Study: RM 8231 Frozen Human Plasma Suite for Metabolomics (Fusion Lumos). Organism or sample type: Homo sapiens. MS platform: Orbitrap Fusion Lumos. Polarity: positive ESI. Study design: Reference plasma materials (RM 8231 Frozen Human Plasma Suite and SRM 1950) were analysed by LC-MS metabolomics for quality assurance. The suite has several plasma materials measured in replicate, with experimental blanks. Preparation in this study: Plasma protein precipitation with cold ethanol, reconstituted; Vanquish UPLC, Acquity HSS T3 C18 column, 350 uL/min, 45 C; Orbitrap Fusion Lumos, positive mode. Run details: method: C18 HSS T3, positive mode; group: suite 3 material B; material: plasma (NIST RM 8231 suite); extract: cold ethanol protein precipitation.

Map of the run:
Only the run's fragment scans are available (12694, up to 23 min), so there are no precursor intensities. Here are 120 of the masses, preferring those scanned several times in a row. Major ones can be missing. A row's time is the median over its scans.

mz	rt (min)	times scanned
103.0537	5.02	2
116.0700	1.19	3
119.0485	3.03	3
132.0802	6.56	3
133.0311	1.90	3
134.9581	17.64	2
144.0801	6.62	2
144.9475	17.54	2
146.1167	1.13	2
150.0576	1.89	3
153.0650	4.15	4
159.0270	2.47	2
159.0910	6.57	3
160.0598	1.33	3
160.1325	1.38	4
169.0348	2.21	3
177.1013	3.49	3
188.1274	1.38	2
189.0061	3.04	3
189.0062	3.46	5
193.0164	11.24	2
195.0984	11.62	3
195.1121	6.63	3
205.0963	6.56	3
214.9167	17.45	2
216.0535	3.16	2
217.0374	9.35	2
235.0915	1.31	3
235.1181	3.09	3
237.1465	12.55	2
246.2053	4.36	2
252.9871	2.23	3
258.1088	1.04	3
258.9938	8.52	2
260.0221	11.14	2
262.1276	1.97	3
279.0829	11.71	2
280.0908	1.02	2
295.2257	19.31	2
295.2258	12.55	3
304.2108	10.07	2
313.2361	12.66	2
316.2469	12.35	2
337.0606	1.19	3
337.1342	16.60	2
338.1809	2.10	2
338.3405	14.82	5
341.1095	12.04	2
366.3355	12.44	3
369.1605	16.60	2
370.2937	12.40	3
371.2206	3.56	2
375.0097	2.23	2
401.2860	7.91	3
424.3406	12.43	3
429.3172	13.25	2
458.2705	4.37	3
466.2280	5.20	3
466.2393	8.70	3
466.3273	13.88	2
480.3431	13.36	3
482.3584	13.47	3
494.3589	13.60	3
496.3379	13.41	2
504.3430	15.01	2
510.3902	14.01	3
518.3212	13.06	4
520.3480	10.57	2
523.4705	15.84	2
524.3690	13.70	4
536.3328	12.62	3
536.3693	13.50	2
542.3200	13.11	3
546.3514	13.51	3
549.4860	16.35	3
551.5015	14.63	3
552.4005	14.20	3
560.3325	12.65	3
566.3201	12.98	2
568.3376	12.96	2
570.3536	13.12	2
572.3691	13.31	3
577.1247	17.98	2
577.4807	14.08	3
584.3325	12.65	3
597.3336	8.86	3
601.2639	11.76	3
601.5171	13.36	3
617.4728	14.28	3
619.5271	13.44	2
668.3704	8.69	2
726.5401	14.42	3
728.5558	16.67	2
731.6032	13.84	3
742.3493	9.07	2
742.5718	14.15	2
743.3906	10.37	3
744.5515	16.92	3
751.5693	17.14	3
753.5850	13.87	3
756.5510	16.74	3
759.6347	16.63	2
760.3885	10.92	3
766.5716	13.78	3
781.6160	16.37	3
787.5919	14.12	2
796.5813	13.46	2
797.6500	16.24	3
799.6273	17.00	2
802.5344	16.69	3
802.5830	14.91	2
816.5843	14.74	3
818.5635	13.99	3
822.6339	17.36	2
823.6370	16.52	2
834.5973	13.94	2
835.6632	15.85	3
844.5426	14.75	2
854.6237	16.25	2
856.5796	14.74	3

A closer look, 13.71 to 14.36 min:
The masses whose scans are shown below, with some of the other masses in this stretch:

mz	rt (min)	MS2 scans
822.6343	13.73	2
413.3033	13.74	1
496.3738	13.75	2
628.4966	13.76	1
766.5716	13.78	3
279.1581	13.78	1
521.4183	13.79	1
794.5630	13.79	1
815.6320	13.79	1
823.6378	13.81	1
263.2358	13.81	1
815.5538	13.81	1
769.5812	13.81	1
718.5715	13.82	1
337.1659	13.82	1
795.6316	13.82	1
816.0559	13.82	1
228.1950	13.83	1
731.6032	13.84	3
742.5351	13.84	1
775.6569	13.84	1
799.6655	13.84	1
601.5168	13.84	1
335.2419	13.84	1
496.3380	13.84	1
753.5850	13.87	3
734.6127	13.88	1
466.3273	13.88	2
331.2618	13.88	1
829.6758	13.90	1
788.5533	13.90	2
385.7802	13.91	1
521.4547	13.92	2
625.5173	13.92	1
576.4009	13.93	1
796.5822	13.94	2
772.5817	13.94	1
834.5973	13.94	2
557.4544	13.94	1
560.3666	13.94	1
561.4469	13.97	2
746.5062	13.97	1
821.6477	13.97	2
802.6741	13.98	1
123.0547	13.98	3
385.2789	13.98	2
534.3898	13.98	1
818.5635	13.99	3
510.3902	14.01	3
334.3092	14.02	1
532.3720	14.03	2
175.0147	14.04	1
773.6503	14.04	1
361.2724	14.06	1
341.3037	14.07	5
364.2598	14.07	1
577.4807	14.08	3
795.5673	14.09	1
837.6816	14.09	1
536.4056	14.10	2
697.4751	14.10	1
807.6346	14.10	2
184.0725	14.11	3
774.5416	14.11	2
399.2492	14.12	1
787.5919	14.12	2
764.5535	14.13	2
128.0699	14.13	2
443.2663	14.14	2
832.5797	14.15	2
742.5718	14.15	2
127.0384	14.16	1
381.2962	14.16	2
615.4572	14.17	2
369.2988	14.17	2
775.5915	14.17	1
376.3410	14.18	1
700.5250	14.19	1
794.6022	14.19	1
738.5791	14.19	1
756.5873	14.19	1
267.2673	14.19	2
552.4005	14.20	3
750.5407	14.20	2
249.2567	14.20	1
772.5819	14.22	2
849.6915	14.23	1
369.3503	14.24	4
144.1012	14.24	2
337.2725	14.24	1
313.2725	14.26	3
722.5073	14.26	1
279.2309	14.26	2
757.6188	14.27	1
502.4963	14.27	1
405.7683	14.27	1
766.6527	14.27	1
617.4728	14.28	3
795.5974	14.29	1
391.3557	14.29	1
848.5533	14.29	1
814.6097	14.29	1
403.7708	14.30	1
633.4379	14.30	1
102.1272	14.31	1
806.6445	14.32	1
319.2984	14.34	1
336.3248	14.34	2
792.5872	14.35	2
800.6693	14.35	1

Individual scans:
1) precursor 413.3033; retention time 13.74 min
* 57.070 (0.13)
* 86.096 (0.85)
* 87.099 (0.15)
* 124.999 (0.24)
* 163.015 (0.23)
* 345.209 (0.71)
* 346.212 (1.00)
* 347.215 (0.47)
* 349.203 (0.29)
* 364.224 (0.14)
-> Low-mass fragments fit 86.096 C5H12N+, 57.070 C4H9+. Formula: undetermined. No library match.

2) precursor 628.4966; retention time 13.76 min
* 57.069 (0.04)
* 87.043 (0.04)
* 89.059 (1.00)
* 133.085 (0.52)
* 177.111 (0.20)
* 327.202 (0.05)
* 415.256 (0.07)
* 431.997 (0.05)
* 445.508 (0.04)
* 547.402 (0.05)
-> Tentatively CCCCCCCCCCCCCCOCCOCCOCCOCCOCCOCCOCCOCCOCCO or a related isomer (C32H66O10, [M+NH4]+). Estimated probability 0.65. Likely class: Organooxygen compounds.
Peak formulas, by exact mass: 57.069 C4H9+ | 87.043 C4H7O2+ | 89.059 C4H9O2+ | 133.085 C6H13O3+ | 177.111 C8H17O4+

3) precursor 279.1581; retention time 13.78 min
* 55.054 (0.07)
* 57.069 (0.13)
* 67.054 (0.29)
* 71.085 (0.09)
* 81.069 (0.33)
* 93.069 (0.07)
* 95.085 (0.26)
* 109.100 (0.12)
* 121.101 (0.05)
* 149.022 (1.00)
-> Likely formula C16H22O4 ([M+H]+, ion C16H23O4+). Estimated probability 1.00. Likely class: Benzene and substituted derivatives.
Peak formulas, by exact mass: 55.054 C4H7+ | 57.069 C4H9+ | 67.054 C5H7+ | 71.085 C5H11+ | 81.069 C6H9+ (loss of C10H14O4) | 93.069 C7H9+ (loss of C9H14O4) | 95.085 C7H11+ (loss of C9H12O4) | 109.100 C8H13+ (loss of C8H10O4) | 121.101 C9H13+ (loss of C7H10O4) | 149.022 C8H5O3+ (loss of C8H18O)

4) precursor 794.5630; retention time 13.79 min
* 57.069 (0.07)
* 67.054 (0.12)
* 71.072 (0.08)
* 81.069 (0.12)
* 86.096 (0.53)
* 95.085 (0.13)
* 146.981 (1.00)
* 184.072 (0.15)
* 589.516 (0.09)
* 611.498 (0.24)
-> Likely formula C43H82NO8P ([M+Na]+, ion C43H82NNaO8P+). Estimated probability 0.81. Likely class: Glycerophospholipids.
Peak formulas, by exact mass: 57.069 C4H9+ | 67.054 C5H7+ | 81.069 C6H9+ | 86.096 C5H12N+ | 95.085 C7H11+ | 146.981 C2H5NaO4P+ | 589.516 C38H69O4+

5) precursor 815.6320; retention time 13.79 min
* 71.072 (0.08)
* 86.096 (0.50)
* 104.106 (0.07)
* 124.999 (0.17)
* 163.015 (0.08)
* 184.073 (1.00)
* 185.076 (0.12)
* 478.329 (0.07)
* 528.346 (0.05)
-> Low-mass fragments fit 104.106 C5H14NO+, 86.096 C5H12N+. Formula: undetermined. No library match.

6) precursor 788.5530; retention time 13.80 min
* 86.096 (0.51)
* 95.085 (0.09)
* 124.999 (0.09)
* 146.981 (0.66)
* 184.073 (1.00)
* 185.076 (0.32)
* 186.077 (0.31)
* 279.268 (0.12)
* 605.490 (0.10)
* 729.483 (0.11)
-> Tentative composition C44H80NNaO7P+. Estimated probability 0.89. Likely class: Glycerophospholipids.
Peak formulas, by exact mass: 86.096 C5H12N+ | 95.085 C7H11+ | 146.981 C2H5NaO4P+ | 605.490 C41H65O3+

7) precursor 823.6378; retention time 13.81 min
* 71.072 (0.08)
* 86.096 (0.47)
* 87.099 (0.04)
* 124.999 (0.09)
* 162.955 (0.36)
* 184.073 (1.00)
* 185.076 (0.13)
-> Probably PC O-40:5, C48H88NO7P, as [M+H]+. The selected precursor is its M+1 isotope peak. Estimated probability 0.83.

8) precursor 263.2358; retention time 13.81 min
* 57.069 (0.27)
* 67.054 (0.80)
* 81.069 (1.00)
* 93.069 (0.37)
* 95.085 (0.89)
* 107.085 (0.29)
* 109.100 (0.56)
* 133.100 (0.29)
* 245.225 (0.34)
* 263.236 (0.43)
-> Composition C18H31O+; not identified further. Estimated probability 1.00. Likely class: Fatty Acyls.
Peak formulas, by exact mass: 57.069 C4H9+ | 67.054 C5H7+ (loss of C13H24O) | 81.069 C6H9+ (loss of C12H22O) | 93.069 C7H9+ (loss of C11H22O) | 95.085 C7H11+ (loss of C11H20O) | 107.085 C8H11+ (loss of C10H20O) | 109.100 C8H13+ (loss of C10H18O) | 133.100 C10H13+ (loss of C8H18O) | 245.225 C18H29+ (loss of H2O) | 263.236 precursor

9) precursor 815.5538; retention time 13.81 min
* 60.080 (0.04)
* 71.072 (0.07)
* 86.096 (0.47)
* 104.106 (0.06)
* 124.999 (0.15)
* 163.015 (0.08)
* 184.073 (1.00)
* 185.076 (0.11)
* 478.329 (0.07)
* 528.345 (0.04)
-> Low-mass fragments fit 104.106 C5H14NO+, 86.096 C5H12N+. Formula: undetermined. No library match.

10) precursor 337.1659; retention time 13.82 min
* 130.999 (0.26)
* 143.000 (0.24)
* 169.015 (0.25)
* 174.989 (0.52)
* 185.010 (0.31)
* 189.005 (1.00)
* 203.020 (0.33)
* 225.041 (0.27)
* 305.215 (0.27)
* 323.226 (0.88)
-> Probably not a sample metabolite as such: nickel adduct ion, NiC18H31O2+. A better scan would help confirm this. Estimated probability 0.93.

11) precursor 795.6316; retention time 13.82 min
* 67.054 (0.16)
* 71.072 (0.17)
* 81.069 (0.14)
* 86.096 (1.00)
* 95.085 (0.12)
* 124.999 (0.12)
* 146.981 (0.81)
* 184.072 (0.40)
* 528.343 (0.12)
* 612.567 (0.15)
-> Tentative composition C44H89N2NaO6P+. Estimated probability 0.68.
Peak formulas, by exact mass: 67.054 C5H7+ | 81.069 C6H9+ | 86.096 C5H12N+ | 95.085 C7H11+ | 146.981 C2H5NaO4P+ | 612.567 C41H74NO2+

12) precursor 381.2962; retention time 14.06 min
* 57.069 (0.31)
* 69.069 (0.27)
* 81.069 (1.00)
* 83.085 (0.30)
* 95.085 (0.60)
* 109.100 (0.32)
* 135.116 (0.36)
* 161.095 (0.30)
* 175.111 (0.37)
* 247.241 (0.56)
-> Probably MG 18:0, C21H42O4, as [M+Na]+. This ion alone may not settle the call. Estimated probability 0.80.
Peak formulas, by exact mass: 57.069 C4H9+ | 69.069 C5H9+ | 81.069 C6H9+ | 83.085 C6H11+ | 95.085 C7H11+ | 109.100 C8H13+ | 135.116 C10H15+

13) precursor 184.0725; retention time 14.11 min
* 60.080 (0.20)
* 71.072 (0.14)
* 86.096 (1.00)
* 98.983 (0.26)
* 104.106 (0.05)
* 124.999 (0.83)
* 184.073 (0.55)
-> Composition C5H15NO4P+; not identified further. Possibly formed in the source. Estimated probability 1.00.
Peak formulas, by exact mass: 60.080 C3H10N+ (loss of C2H5O4P) | 86.096 C5H12N+ (loss of H3PO4) | 98.983 H4O4P+ (loss of C5H11N) | 104.106 C5H14NO+ (loss of HPO3) | 124.999 C2H6O4P+ (loss of C3H9N) | 184.073 precursor

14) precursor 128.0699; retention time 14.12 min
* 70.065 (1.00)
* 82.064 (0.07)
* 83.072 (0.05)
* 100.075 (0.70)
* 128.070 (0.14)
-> Composition C6H10NO2+; not identified further. Estimated probability 0.99.
Candidates for C6H9NO2 [M+H]+, with the chance of each: 5,6,7,7a-tetrahydro-3H-pyrrolo[1,2-c][1,3]oxazol-1-one, O=C1OCN2CCCC12, p=21% | something else, p=79%
Peak formulas, by exact mass: 70.065 C4H8N+ (loss of C2H2O2) | 82.064 C5H8N+ (loss of CH2O2) | 100.075 C5H10NO+ (loss of CO) | 128.070 precursor

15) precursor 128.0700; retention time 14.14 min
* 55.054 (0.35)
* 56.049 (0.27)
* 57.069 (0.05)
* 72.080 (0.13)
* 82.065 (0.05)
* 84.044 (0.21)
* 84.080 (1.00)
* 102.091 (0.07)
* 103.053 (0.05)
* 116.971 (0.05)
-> Composition C6H10NO2+; not identified further. Estimated probability 0.99.
Peak formulas, by exact mass: 55.054 C4H7+ (loss of C2H3NO2) | 56.049 C3H6N+ (loss of C3H4O2) | 57.069 C4H9+ (loss of C2HNO2) | 72.080 C4H10N+ (loss of C2O2) | 82.065 C5H8N+ (loss of CH2O2) | 84.044 C4H6NO+ (loss of C2H4O) | 84.080 C5H10N+ (loss of CO2)

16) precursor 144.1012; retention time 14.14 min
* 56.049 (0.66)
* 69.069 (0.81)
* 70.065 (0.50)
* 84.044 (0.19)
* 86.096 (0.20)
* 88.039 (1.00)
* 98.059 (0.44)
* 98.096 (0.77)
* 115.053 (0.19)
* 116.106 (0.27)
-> Composition C7H14NO2+; not identified further. Possibly formed in the source. Estimated probability 0.99.
Peak formulas, by exact mass: 56.049 C3H6N+ (loss of C4H8O2) | 69.069 C5H9+ (loss of C2H5NO2) | 70.065 C4H8N+ (loss of C3H6O2) | 84.044 C4H6NO+ (loss of C3H8O) | 86.096 C5H12N+ (loss of C2H2O2) | 88.039 C3H6NO2+ (loss of C4H8) | 98.059 C5H8NO+ (loss of C2H6O) | 98.096 C6H12N+ (loss of CH2O2) | 116.106 C6H14NO+ (loss of CO)

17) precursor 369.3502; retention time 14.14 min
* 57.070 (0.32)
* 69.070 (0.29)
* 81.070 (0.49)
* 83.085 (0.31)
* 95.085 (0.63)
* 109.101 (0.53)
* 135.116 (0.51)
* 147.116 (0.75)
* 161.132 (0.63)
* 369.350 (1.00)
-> Composition C27H45+; not identified further. Estimated probability 1.00. Likely class: Steroids and steroid derivatives.
Candidates, with the chance of each: Cholestan-3-One, CC(C)CCCC(C)C1CCC2C3CCC4CC(=O)CCC4(C)C3CCC12C as [M+H-H2O]+, p=18% | 5-beta-cholestan-3-beta,6-beta-diol, CC(C)CCCC(C)C1CCC2C3CC(O)C4CC(O)CCC4(C)C3CCC12C as [M+H-2H2O]+, p=7% | 5beta-cholestane-3alpha,7alpha-diol, CC(C)CCCC(C)C1CCC2C3C(O)CC4CC(O)CCC4(C)C3CCC12C as [M+H-2H2O]+, p=6% | 5alpha-Hydroxycholesterol, CC(C)CCCC(C)C1CCC2C3CCC4(O)CC(O)CCC4(C)C3CCC12C as [M+H-2H2O]+, p=6% | CC(C)CCCC(C)C1CCC2C3CCC4CC(O)CC(O)C4(C)C3CCC12C as [M+H-2H2O]+, p=5% | something else, p=58%
Peak formulas, by exact mass: 57.070 C4H9+ | 69.070 C5H9+ | 81.070 C6H9+ | 83.085 C6H11+ | 95.085 C7H11+ | 109.101 C8H13+ | 135.116 C10H15+ | 147.116 C11H15+ | 161.132 C12H17+ | 369.350 precursor

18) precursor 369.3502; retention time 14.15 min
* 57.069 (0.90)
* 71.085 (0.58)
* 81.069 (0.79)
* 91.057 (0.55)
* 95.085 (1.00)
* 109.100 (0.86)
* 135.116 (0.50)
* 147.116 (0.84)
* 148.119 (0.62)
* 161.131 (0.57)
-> Composition C27H45+; not identified further. Estimated probability 1.00. Likely class: Steroids and steroid derivatives.
Peak formulas, by exact mass: 57.069 C4H9+ | 71.085 C5H11+ | 81.069 C6H9+ | 95.085 C7H11+ | 109.100 C8H13+ | 135.116 C10H15+ | 147.116 C11H15+ | 161.131 C12H17+

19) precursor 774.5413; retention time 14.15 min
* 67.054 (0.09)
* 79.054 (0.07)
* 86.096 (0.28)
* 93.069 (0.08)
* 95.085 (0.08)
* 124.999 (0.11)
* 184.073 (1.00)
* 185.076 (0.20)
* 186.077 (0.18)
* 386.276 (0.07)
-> Composition C45H77NO7P+; not identified further. Estimated probability 0.98. Likely class: Glycerophospholipids.
Peak formulas, by exact mass: 67.054 C5H7+ | 79.054 C6H7+ | 86.096 C5H12N+ | 93.069 C7H9+ | 95.085 C7H11+ | 124.999 C2H6O4P+ | 184.073 C5H15NO4P+

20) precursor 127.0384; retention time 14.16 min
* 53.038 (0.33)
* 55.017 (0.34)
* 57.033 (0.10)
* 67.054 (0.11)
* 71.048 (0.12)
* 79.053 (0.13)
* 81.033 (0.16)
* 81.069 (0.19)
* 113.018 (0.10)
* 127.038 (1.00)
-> Composition C6H7O3+; not identified further. Estimated probability 0.99.
Peak formulas, by exact mass: 53.038 C4H5+ (loss of C2H2O3) | 55.017 C3H3O+ (loss of C3H4O2) | 57.033 C3H5O+ (loss of C3H2O2) | 71.048 C4H7O+ (loss of C2O2) | 81.033 C5H5O+ (loss of CH2O2) | 127.038 precursor

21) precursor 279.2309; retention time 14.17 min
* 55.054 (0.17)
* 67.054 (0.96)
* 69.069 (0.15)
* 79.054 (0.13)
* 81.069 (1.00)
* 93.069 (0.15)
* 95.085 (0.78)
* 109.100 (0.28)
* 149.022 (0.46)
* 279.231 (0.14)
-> Composition C18H31O2+; not identified further. Estimated probability 1.00. Likely class: Fatty Acyls.
Peak formulas, by exact mass: 55.054 C4H7+ | 67.054 C5H7+ | 69.069 C5H9+ | 79.054 C6H7+ | 81.069 C6H9+ (loss of C12H22O2) | 93.069 C7H9+ (loss of C11H22O2) | 95.085 C7H11+ (loss of C11H20O2) | 109.100 C8H13+ (loss of C10H18O2) | 279.231 precursor

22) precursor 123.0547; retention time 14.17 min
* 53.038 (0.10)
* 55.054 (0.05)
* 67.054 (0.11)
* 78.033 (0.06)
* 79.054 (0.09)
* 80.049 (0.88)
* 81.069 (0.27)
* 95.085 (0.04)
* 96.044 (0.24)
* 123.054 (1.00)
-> Best structure, with high confidence: Nicotinamide, NC(=O)c1cccnc1 (C6H6N2O, [M+H]+). Estimated probability 0.96. Likely class: Pyridines and derivatives.
Candidates for C6H6N2O [M+H]+, with the chance of each: Nicotinamide, NC(=O)c1cccnc1, p=96% | something else, p=4%
Peak formulas, by exact mass: 53.038 C4H5+ (loss of C2H2N2O) | 55.054 C4H7+ (loss of C2N2O) | 67.054 C5H7+ (loss of CN2O) | 78.033 C5H4N+ (loss of CH3NO) | 80.049 C5H6N+ (loss of HNCO) | 96.044 C5H6NO+ (loss of HCN) | 123.054 precursor

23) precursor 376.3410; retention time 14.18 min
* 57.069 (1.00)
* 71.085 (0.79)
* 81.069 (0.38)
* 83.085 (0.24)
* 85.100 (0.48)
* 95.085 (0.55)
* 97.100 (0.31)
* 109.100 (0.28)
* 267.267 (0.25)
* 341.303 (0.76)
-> Elutes with scan 12, and the two masses fit one molecule, C21H42O4, as [M+Na]+ there and [M+NH4]+ here. Tentatively the lipid MG 18:0 (C21H42O4, [M+NH4]+). Estimated probability 0.52.
Peak formulas, by exact mass: 57.069 C4H9+ | 71.085 C5H11+ | 81.069 C6H9+ | 83.085 C6H11+ | 85.100 C6H13+ | 95.085 C7H11+ | 97.100 C7H13+ | 109.100 C8H13+ | 267.267 C18H35O+ | 341.303 C21H41O3+ (loss of H2O + NH3)

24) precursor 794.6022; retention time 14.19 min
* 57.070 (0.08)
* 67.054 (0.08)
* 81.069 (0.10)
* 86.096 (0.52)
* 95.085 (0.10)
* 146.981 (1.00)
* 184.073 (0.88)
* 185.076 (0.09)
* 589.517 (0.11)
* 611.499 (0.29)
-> Tentatively the lipid PC O-36:2 (C44H86NO7P, [M+Na]+). This ion alone may not settle the call. Estimated probability 0.54.
Peak formulas, by exact mass: 57.070 C4H9+ | 67.054 C5H7+ | 81.069 C6H9+ | 86.096 C5H12N+ | 95.085 C7H11+ | 146.981 C2H5NaO4P+

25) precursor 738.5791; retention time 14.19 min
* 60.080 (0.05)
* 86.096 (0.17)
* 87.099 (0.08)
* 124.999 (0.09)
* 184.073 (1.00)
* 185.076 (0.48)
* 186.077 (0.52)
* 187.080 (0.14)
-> Tentative composition C43H81NO6P+. This ion alone may not settle the call. Estimated probability 0.61.
Peak formulas, by exact mass: 60.080 C3H10N+ | 86.096 C5H12N+ | 124.999 C2H6O4P+ | 184.073 C5H15NO4P+

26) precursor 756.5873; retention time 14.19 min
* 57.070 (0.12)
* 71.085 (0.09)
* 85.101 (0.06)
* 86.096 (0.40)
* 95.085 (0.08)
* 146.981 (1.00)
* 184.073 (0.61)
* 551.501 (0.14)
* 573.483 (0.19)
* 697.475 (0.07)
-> Tentative composition C43H83NO7P+. Estimated probability 0.89. Likely class: Glycerophospholipids.
Peak formulas, by exact mass: 57.070 C4H9+ | 71.085 C5H11+ | 85.101 C6H13+ | 86.096 C5H12N+ | 95.085 C7H11+ | 184.073 C5H15NO4P+ | 573.483 C37H65O4+

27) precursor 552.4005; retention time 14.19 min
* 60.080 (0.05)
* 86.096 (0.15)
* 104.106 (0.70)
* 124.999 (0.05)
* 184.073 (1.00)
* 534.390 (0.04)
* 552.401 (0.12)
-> Lipid: LPC 20:0 (C28H58NO7P, [M+H]+).
Peak formulas, by exact mass: 60.080 C3H10N+ | 86.096 C5H12N+ | 104.106 C5H14NO+ | 124.999 C2H6O4P+ | 184.073 C5H15NO4P+ | 552.401 precursor

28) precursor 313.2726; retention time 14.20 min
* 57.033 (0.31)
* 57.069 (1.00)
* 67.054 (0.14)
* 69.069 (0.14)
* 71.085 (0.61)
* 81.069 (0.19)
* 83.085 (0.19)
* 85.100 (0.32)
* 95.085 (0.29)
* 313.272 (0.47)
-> Composition C19H37O3+; not identified further. Estimated probability 1.00. Likely class: Glycerolipids. Possibly formed in the source.
Peak formulas, by exact mass: 57.033 C3H5O+ | 57.069 C4H9+ | 67.054 C5H7+ | 69.069 C5H9+ | 71.085 C5H11+ | 81.069 C6H9+ | 83.085 C6H11+ | 85.100 C6H13+ | 95.085 C7H11+ | 313.272 precursor

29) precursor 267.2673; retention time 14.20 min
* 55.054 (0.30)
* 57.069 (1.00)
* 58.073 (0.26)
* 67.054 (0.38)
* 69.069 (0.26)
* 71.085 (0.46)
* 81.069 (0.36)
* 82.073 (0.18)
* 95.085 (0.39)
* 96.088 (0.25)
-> Composition C18H35O+; not identified further. Estimated probability 1.00. Likely class: Fatty Acyls.
Peak formulas, by exact mass: 55.054 C4H7+ | 57.069 C4H9+ | 67.054 C5H7+ | 69.069 C5H9+ (loss of C13H26O) | 71.085 C5H11+ (loss of C13H24O) | 81.069 C6H9+ (loss of C12H26O) | 95.085 C7H11+ (loss of C11H24O)

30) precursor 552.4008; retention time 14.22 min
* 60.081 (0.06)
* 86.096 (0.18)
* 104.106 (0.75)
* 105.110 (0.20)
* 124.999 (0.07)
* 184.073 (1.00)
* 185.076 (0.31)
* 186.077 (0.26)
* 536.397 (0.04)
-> Lipid: LPC 20:0 (C28H58NO7P, [M+H]+).
Peak formulas, by exact mass: 60.081 C3H10N+ | 86.096 C5H12N+ | 104.106 C5H14NO+ | 124.999 C2H6O4P+ | 184.073 C5H15NO4P+

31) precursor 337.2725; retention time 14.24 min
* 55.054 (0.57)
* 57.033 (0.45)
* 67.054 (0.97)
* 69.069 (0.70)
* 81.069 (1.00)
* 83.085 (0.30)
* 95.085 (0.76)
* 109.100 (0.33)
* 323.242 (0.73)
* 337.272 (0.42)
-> Composition C21H37O3+; not identified further. Possibly formed in the source. Estimated probability 1.00.
Peak formulas, by exact mass: 55.054 C4H7+ | 57.033 C3H5O+ | 67.054 C5H7+ | 69.069 C5H9+ | 81.069 C6H9+ | 83.085 C6H11+ | 95.085 C7H11+ | 109.100 C8H13+ | 337.272 precursor

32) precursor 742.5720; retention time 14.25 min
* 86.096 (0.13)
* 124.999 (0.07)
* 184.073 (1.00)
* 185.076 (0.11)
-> Lipid: PC O-34:3 (C42H80NO7P, [M+H]+). Only the total of carbons and double bonds is known.
Peak formulas, by exact mass: 86.096 C5H12N+ | 124.999 C2H6O4P+ | 184.073 C5H15NO4P+

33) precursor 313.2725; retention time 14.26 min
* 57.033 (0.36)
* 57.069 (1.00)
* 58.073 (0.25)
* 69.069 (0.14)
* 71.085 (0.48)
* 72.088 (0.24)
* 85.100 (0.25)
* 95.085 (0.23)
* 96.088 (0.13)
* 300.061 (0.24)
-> Composition C19H37O3+; not identified further. Estimated probability 1.00. Likely class: Glycerolipids. Possibly formed in the source.
Peak formulas, by exact mass: 57.033 C3H5O+ | 57.069 C4H9+ | 69.069 C5H9+ | 71.085 C5H11+ | 85.100 C6H13+ | 95.085 C7H11+

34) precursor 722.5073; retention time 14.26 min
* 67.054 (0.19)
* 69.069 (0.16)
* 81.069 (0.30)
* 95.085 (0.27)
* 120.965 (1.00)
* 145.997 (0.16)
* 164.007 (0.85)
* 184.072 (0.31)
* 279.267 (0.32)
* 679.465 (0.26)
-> Composition C39H74NNaO7P+; not identified further. Estimated probability 0.92. Likely class: Glycerophospholipids.
Peak formulas, by exact mass: 67.054 C5H7+ | 69.069 C5H9+ | 81.069 C6H9+ | 95.085 C7H11+ | 145.997 C2H6NNaO3P+ | 164.007 C2H8NNaO4P+ | 279.267 C19H35O+

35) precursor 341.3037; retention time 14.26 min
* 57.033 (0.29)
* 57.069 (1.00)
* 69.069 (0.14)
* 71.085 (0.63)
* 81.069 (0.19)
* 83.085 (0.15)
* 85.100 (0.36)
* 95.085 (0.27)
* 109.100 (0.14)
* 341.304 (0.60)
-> Composition C21H41O3+; not identified further. Estimated probability 1.00. Likely class: Glycerolipids. Possibly formed in the source.
Peak formulas, by exact mass: 57.033 C3H5O+ | 57.069 C4H9+ | 69.069 C5H9+ | 71.085 C5H11+ | 81.069 C6H9+ | 83.085 C6H11+ | 85.100 C6H13+ | 95.085 C7H11+ | 109.100 C8H13+ | 341.304 precursor

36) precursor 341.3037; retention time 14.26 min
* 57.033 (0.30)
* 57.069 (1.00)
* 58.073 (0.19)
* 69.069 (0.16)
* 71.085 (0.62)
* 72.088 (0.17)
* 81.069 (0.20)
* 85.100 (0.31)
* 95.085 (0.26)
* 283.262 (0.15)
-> Composition C21H41O3+; not identified further. Estimated probability 1.00. Likely class: Glycerolipids. Possibly formed in the source.
Peak formulas, by exact mass: 57.033 C3H5O+ | 57.069 C4H9+ | 69.069 C5H9+ | 71.085 C5H11+ | 81.069 C6H9+ | 85.100 C6H13+ | 95.085 C7H11+ | 283.262 C18H35O2+ (loss of C3H6O)

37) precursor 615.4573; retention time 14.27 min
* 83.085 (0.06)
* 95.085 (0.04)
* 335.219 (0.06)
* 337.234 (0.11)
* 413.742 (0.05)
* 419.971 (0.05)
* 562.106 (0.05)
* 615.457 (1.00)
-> Composition C36H64NaO6+; not identified further. Estimated probability 0.91.
Peak formulas, by exact mass: 83.085 C6H11+ | 95.085 C7H11+ | 335.219 C20H31O4+ | 337.234 C18H34NaO4+ | 615.457 precursor

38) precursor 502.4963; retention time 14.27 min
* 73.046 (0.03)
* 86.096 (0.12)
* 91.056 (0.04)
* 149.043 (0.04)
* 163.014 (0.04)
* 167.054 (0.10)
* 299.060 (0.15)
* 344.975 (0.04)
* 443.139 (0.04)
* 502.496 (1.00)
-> Low-mass fragments fit 149.043 C5H9O5+, 86.096 C5H12N+. Formula: undetermined. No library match.

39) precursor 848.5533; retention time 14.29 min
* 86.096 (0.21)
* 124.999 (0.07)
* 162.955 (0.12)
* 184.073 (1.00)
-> Probably PC 38:4, C46H84NO8P, as [M+K]+. This ion alone may not settle the call. Estimated probability 0.80.
Peak formulas, by exact mass: 86.096 C5H12N+ | 162.955 C2H5KO4P+

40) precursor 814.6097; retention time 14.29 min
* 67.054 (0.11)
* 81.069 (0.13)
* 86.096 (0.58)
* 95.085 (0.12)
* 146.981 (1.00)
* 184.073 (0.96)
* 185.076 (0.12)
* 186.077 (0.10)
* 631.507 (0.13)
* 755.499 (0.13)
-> Low-mass fragments fit 95.085 C7H11+, 86.096 C5H12N+, 81.069 C6H9+, 67.054 C5H7+. Formula: undetermined. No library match.

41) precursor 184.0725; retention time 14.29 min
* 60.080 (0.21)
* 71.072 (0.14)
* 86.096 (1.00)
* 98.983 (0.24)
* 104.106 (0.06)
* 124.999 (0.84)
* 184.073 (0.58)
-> Composition C5H15NO4P+; not identified further. Possibly formed in the source. Estimated probability 1.00.
Peak formulas, by exact mass: 60.080 C3H10N+ (loss of C2H5O4P) | 86.096 C5H12N+ (loss of H3PO4) | 98.983 H4O4P+ (loss of C5H11N) | 104.106 C5H14NO+ (loss of HPO3) | 124.999 C2H6O4P+ (loss of C3H9N) | 184.073 precursor

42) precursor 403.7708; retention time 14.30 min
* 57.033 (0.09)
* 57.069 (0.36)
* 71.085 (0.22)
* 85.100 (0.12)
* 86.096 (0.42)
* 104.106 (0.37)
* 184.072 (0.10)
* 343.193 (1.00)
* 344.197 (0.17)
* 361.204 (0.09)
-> Low-mass fragments fit 104.106 C5H14NO+, 86.096 C5H12N+, 85.100 C6H13+, 71.085 C5H11+, 57.069 C4H9+, 57.033 C3H5O+. Commonly read as 104.106 (choline), though other structures fit. Formula: undetermined. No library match.

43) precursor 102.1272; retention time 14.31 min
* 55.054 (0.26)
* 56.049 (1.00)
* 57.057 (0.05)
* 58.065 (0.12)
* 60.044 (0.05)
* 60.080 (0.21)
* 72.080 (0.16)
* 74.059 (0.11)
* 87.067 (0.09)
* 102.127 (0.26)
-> Likely formula C6H15N ([M+H]+, ion C6H16N+).

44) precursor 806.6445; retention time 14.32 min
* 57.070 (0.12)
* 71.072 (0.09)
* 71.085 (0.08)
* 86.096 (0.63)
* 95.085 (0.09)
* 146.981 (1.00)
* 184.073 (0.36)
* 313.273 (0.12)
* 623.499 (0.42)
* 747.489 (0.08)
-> Low-mass fragments fit 95.085 C7H11+, 86.096 C5H12N+, 71.085 C5H11+, 57.070 C4H9+. Formula: undetermined. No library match.

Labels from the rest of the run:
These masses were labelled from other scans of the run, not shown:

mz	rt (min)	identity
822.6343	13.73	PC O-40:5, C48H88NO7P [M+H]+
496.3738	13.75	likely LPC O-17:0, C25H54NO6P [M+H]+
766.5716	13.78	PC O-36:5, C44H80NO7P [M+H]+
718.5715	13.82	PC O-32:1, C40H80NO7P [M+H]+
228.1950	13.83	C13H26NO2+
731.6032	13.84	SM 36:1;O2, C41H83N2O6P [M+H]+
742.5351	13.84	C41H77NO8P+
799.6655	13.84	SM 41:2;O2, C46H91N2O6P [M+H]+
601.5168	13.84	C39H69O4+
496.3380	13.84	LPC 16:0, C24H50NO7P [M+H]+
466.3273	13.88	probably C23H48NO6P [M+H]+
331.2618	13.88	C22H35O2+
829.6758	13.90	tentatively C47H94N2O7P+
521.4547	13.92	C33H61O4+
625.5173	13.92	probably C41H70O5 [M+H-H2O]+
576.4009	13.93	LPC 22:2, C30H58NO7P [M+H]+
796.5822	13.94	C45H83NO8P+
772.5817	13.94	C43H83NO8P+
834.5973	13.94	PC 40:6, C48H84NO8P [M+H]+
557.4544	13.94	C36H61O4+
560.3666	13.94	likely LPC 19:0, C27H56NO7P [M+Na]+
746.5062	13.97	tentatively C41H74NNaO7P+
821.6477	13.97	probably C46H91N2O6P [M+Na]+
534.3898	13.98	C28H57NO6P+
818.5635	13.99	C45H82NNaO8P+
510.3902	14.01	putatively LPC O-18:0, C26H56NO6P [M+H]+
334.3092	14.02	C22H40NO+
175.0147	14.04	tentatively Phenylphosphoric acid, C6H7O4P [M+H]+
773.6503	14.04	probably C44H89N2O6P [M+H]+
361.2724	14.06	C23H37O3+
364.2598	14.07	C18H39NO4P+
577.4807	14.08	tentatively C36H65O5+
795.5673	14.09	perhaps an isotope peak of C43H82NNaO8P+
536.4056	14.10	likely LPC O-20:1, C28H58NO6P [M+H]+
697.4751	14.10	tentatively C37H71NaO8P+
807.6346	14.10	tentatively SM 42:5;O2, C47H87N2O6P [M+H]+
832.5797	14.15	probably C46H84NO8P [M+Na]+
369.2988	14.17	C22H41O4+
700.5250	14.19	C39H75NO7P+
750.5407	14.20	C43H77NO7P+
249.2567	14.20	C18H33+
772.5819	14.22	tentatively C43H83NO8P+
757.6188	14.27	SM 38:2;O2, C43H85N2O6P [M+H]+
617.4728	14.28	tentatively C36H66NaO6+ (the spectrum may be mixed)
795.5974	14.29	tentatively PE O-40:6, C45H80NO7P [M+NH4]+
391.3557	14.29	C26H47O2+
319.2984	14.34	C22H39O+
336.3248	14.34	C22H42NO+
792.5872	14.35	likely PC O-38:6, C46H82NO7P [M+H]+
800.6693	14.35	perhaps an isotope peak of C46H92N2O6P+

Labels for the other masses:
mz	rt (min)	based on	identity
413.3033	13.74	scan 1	unassigned
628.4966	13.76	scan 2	tentatively CCCCCCCCCCCCCCOCCOCCOCCOCCOCCOCCOCCOCCOCCO or an isomer, C32H66O10 [M+NH4]+, usually a lab contaminant
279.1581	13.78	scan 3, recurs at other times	probably C16H22O4 [M+H]+ (perhaps background, or a peak's tail)
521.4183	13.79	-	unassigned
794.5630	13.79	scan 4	probably C43H82NO8P [M+Na]+
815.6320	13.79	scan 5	unassigned
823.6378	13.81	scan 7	perhaps an isotope peak of C48H89NO7P+
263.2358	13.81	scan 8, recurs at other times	C18H31O+ (perhaps background, or a peak's tail)
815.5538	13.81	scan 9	unassigned
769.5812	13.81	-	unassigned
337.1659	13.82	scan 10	probably a nickel adduct ion
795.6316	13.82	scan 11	tentatively C44H89N2NaO6P+
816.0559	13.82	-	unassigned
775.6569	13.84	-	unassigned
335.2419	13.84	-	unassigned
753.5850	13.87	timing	probably [M+Na]+ of the molecule that gives 731.6032 (SM 36:1;O2)
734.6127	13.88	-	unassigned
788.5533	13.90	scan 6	tentatively C44H80NNaO7P+
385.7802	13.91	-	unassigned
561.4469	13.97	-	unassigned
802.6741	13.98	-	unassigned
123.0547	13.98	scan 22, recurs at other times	Nicotinamide, C6H6N2O [M+H]+ (perhaps background, or a peak's tail)
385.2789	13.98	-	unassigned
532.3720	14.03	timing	probably [M+Na]+ of the molecule that gives 510.3902 (putatively LPC O-18:0)
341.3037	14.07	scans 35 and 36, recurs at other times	C21H41O3+ (perhaps background, or a peak's tail)
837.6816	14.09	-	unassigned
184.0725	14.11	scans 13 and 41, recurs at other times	C5H15NO4P+ (perhaps background, or a peak's tail)
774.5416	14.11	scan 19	C45H77NO7P+
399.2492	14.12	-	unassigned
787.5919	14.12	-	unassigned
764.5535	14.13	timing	probably [M+Na]+ of the molecule that gives 742.5718 (PC O-34:3)
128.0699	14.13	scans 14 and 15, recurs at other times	C6H10NO2+ (perhaps background, or a peak's tail)
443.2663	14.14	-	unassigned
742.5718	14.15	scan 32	PC O-34:3, C42H80NO7P [M+H]+
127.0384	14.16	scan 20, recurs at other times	C6H7O3+ (perhaps background, or a peak's tail)
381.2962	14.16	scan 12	likely MG 18:0, C21H42O4 [M+Na]+
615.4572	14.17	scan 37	C36H64NaO6+
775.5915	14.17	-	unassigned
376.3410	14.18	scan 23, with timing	probably [M+NH4]+ of the molecule that gives 381.2962 (likely MG 18:0)
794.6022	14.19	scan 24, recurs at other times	tentatively PC O-36:2, C44H86NO7P [M+Na]+ (perhaps background, or a peak's tail)
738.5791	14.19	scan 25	tentatively C43H81NO6P+
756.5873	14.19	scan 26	tentatively C43H83NO7P+
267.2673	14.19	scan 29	C18H35O+
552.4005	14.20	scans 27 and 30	LPC 20:0, C28H58NO7P [M+H]+
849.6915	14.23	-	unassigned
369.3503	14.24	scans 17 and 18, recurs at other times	C27H45+ (perhaps background, or a peak's tail)
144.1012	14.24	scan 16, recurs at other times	C7H14NO2+ (perhaps background, or a peak's tail)
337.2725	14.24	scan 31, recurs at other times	C21H37O3+ (perhaps background, or a peak's tail)
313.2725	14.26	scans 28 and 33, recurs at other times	C19H37O3+ (perhaps background, or a peak's tail)
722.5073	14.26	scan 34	C39H74NNaO7P+
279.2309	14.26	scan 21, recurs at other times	C18H31O2+ (perhaps background, or a peak's tail)
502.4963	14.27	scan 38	unassigned
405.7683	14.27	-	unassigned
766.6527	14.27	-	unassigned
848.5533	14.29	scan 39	likely PC 38:4, C46H84NO8P [M+K]+
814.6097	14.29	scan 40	unassigned
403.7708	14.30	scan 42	unassigned
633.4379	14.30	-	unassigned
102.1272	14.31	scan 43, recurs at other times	probably C6H15N [M+H]+ (perhaps background, or a peak's tail)
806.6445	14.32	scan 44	unassigned

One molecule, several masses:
- At 13.84 min, 2 masses probably come from one molecule, SM 36:1;O2 (C41H83N2O6P): 731.6032 [M+H]+ and 753.5850 [M+Na]+.
- At 14.01 min, 2 masses probably come from one molecule, putatively LPC O-18:0 (C26H56NO6P): 510.3902 [M+H]+ and 532.3720 [M+Na]+.
- At 14.15 min, 2 masses probably come from one molecule, PC O-34:3 (C42H80NO7P): 742.5718 [M+H]+ and 764.5535 [M+Na]+.
- At 14.16 min, 2 masses probably come from one molecule, likely MG 18:0 (C21H42O4): 381.2962 [M+Na]+ and 376.3410 [M+NH4]+.